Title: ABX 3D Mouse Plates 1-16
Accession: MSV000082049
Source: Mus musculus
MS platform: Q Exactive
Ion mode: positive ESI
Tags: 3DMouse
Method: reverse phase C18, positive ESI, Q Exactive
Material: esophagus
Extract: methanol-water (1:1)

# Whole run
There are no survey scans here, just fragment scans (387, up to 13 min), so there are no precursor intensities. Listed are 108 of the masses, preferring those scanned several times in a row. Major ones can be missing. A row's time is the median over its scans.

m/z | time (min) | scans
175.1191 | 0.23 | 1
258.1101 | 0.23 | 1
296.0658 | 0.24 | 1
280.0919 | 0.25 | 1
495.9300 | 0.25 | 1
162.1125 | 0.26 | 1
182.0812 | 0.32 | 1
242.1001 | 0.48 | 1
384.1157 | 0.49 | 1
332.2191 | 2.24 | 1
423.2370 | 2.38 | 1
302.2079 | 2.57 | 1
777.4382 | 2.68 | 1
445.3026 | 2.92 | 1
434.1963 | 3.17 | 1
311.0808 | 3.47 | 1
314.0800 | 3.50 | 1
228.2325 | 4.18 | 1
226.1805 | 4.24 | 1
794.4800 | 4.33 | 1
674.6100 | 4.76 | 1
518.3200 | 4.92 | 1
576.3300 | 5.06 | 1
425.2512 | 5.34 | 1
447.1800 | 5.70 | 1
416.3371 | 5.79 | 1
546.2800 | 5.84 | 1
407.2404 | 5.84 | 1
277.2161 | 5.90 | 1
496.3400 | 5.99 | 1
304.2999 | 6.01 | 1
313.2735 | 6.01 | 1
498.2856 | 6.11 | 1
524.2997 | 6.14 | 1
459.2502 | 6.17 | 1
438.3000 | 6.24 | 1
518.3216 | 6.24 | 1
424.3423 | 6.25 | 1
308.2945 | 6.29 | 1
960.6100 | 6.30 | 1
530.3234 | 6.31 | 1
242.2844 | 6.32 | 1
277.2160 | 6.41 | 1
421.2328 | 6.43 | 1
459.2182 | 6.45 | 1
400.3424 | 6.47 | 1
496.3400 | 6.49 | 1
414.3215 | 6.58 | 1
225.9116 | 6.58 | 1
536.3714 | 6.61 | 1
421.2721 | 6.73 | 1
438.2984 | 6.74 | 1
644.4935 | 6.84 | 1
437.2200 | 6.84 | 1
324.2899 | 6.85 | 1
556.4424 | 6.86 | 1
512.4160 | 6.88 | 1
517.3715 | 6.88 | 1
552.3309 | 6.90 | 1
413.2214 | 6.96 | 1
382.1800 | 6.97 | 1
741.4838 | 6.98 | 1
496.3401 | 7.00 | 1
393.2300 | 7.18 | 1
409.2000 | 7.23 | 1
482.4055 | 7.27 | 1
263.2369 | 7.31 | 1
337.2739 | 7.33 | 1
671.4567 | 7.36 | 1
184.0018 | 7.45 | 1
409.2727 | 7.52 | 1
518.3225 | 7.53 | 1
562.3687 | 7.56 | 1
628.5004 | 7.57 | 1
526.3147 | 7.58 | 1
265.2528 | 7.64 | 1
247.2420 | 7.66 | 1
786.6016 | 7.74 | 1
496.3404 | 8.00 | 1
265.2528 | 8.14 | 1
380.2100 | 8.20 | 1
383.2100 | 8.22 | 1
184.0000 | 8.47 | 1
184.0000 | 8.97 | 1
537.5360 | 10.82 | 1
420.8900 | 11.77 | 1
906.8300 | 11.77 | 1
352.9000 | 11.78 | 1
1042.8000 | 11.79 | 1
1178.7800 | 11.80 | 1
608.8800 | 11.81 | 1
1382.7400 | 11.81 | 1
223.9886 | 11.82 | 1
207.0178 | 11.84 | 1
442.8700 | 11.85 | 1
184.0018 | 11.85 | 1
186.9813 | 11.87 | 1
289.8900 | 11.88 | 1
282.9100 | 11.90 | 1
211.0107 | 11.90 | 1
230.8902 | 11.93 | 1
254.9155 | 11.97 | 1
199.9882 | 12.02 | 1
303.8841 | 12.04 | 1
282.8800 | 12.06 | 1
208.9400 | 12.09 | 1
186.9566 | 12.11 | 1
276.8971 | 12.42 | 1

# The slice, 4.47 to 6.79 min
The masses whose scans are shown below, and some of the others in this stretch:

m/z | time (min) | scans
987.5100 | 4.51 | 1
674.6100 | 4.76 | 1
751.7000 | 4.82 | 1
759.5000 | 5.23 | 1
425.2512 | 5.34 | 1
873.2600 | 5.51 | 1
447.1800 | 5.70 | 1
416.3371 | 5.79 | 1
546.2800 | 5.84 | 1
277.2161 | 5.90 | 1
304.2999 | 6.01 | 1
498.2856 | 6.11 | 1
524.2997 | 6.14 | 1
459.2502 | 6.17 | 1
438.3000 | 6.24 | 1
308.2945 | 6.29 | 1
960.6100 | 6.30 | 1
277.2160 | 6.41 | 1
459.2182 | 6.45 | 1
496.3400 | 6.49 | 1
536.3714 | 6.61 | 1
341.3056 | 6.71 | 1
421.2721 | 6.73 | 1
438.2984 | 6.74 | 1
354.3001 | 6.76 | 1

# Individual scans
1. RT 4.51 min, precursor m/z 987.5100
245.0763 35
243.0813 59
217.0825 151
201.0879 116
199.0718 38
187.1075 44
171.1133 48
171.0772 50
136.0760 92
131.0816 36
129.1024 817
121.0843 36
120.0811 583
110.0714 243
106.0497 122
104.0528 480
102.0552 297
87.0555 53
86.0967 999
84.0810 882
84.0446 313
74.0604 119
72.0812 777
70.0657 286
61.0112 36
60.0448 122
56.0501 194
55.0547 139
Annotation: Tentative composition C52H79N2O12S2+. Another ion of the same compound would help confirm this.
Annotated peaks: m/z 55.0547 C4H7+ | m/z 56.0501 C3H6N+ | m/z 60.0448 C2H6NO+ | m/z 70.0657 C4H8N+ | m/z 72.0812 C4H10N+ | m/z 74.0604 C3H8NO+ | m/z 84.0446 C4H6NO+ | m/z 84.0810 C5H10N+ | m/z 86.0967 C5H12N+ | m/z 87.0555 C3H7N2O+ | m/z 102.0552 C4H8NO2+ | m/z 104.0528 C4H10NS+ | m/z 106.0497 C3H8NO3+ | m/z 120.0811 C8H10N+ | m/z 129.1024 C6H13N2O+ | m/z 136.0760 C8H10NO+ | m/z 171.0772 C7H11N2O3+ | m/z 171.1133 C8H15N2O2+ | m/z 187.1075 C8H15N2O3+ | m/z 201.0879 C8H13N2O4+ | m/z 243.0813 C18H11O+

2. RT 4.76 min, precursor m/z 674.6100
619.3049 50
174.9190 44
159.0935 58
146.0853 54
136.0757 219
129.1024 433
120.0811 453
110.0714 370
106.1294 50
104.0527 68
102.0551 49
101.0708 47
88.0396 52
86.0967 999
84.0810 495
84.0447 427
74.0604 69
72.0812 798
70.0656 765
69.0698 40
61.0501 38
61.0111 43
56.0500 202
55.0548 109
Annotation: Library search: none. No formula scored well. Small ions: 136.0757 C8H10NO+, 129.1024 C6H13N2O+, 120.0811 C8H10N+, 110.0714 C5H8N3+, 88.0396 C3H6NO2+, 86.0967 C5H12N+, 84.0810 C5H10N+, 84.0447 C4H6NO+, 74.0604 C3H8NO+, 72.0812 C4H10N+, 70.0656 C4H8N+, 56.0500 C3H6N+, 55.0548 C4H7+. Often a marker: 136.0757 (tyrosine immonium), 120.0811 (phenylalanine immonium), 110.0714 (histidine immonium); isomers are possible.

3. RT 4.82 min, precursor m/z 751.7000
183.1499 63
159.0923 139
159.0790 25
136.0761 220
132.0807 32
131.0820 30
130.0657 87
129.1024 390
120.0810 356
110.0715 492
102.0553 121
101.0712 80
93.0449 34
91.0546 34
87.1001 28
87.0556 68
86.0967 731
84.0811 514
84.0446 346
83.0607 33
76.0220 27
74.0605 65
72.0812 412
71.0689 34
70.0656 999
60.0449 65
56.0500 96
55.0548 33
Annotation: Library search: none. No formula scored well. Small ions: 159.0923 C10H11N2+, 136.0761 C8H10NO+, 130.0657 C9H8N+, 129.1024 C6H13N2O+, 120.0810 C8H10N+, 110.0715 C5H8N3+, 102.0553 C4H8NO2+, 101.0712 C4H9N2O+, 87.0556 C3H7N2O+, 86.0967 C5H12N+, 84.0811 C5H10N+, 84.0446 C4H6NO+, 74.0605 C3H8NO+, 72.0812 C4H10N+, 70.0656 C4H8N+, 60.0449 C2H6NO+, 56.0500 C3H6N+. Often a marker: 136.0761 (tyrosine immonium), 120.0810 (phenylalanine immonium), 110.0715 (histidine immonium); isomers are possible.

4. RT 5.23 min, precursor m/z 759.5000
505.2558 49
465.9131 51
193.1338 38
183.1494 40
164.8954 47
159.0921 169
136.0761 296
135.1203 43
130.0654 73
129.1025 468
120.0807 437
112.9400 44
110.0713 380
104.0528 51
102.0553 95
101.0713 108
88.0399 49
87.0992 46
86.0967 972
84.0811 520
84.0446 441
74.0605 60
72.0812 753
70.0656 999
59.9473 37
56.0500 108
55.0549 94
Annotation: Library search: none. Candidate ion formulas, none certain: C39H71N2O12+, score 0.15. Small ions: 159.0921 C10H11N2+, 136.0761 C8H10NO+, 130.0654 C9H8N+, 129.1025 C6H13N2O+, 120.0807 C8H10N+, 110.0713 C5H8N3+, 102.0553 C4H8NO2+, 101.0713 C4H9N2O+, 86.0967 C5H12N+, 84.0811 C5H10N+, 84.0446 C4H6NO+, 74.0605 C3H8NO+, 72.0812 C4H10N+, 70.0656 C4H8N+, 56.0500 C3H6N+, 55.0549 C4H7+. Often a marker: 159.0921 (tryptophan immonium), 136.0761 (tyrosine immonium), 120.0807 (phenylalanine immonium); isomers are possible.

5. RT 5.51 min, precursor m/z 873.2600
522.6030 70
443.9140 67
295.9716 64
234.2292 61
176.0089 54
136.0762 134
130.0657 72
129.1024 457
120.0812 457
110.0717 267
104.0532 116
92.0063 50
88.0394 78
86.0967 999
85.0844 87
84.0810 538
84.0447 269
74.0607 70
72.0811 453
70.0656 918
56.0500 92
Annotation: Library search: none. No formula scored well. Small ions: 136.0762 C8H10NO+, 130.0657 C9H8N+, 129.1024 C6H13N2O+, 120.0812 C8H10N+, 110.0717 C5H8N3+, 88.0394 C3H6NO2+, 86.0967 C5H12N+, 84.0810 C5H10N+, 84.0447 C4H6NO+, 74.0607 C3H8NO+, 72.0811 C4H10N+, 70.0656 C4H8N+, 56.0500 C3H6N+. Often a marker: 120.0812 (phenylalanine immonium), 110.0717 (histidine immonium), 86.0967 (leucine or isoleucine immonium); isomers are possible.

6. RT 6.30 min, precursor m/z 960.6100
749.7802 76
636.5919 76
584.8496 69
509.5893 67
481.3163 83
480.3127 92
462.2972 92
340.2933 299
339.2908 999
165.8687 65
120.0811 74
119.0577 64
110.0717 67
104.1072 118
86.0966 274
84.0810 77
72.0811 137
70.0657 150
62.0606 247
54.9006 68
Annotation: The ion is C46H93N2O14P2+. What was isolated is the M+1 isotope of that ion.

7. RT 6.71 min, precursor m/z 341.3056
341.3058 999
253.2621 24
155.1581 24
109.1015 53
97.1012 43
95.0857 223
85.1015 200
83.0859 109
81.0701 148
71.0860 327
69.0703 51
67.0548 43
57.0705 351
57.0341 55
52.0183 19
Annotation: The ion is C21H41O3+.
Annotated peaks: m/z 57.0341 C3H5O+ | m/z 57.0705 C4H9+ | m/z 67.0548 C5H7+ | m/z 69.0703 C5H9+ | m/z 71.0860 C5H11+ | m/z 81.0701 C6H9+ | m/z 83.0859 C6H11+ | m/z 85.1015 C6H13+ | m/z 95.0857 C7H11+ | m/z 97.1012 C7H13+ | m/z 109.1015 C8H13+ | m/z 341.3058 C21H41O3+ precursor

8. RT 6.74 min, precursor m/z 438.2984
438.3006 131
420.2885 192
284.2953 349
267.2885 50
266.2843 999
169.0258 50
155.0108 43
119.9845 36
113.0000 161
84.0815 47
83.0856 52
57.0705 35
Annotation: Tentative: LPE O-16:1 (C21H44NO6P, [M+H]+). Compound class: ether lysophosphatidylethanolamine.
Annotated peaks: m/z 83.0856 C6H11+ | m/z 84.0815 C5H10N+ | m/z 155.0108 C3H8O5P+ | m/z 266.2843 C18H36N+ | m/z 284.2953 C18H38NO+ | m/z 420.2885 C21H43NO5P+ loss of H2O | m/z 438.3006 C21H45NO6P+ precursor

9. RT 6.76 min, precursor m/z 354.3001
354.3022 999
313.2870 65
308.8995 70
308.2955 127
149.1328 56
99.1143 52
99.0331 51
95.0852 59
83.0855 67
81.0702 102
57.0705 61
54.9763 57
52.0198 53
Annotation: The ion is C21H40NO3+.
Chance of each structure for C21H36O3 [M+NH4]+: Pregnanetriol, CC(O)C1(O)CCC2C3CCC4CC(O)CCC4(C)C3CCC21C (0.14) | CCC1(C)CCC2C(CCC3C(C)(C(=O)OC)CCCC23C)C1O (0.04) | not listed (0.82)
Annotated peaks: m/z 57.0705 C4H9+ | m/z 81.0702 C6H9+ | m/z 83.0855 C6H11+ | m/z 95.0852 C7H11+ | m/z 149.1328 C11H17+ | m/z 308.2955 C20H38NO+ loss of CH2O2 | m/z 354.3022 C21H40NO3+ precursor

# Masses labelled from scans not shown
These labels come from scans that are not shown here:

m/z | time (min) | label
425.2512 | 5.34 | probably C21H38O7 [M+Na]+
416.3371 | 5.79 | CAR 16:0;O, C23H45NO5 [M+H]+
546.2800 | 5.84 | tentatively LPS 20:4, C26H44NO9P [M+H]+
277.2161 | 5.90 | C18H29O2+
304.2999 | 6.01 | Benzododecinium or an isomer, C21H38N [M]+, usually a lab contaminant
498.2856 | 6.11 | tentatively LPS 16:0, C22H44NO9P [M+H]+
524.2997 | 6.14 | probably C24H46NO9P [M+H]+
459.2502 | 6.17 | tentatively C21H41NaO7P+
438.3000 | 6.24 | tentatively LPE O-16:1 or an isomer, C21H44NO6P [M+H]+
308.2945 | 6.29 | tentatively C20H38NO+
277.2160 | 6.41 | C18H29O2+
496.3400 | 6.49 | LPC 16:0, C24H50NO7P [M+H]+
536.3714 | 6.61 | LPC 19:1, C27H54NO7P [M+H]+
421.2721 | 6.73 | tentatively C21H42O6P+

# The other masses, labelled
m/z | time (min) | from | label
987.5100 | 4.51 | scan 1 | tentatively C52H79N2O12S2+
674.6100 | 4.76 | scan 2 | unlabelled
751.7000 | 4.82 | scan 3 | unlabelled
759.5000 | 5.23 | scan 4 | unlabelled
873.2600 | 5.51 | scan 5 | unlabelled
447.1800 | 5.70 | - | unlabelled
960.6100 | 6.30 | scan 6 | perhaps an isotope peak of C46H93N2O14P2+
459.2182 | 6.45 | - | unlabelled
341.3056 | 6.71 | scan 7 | C21H41O3+
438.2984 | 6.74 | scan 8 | tentatively LPE O-16:1 or an isomer, C21H44NO6P [M+H]+
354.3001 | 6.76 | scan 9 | C21H40NO3+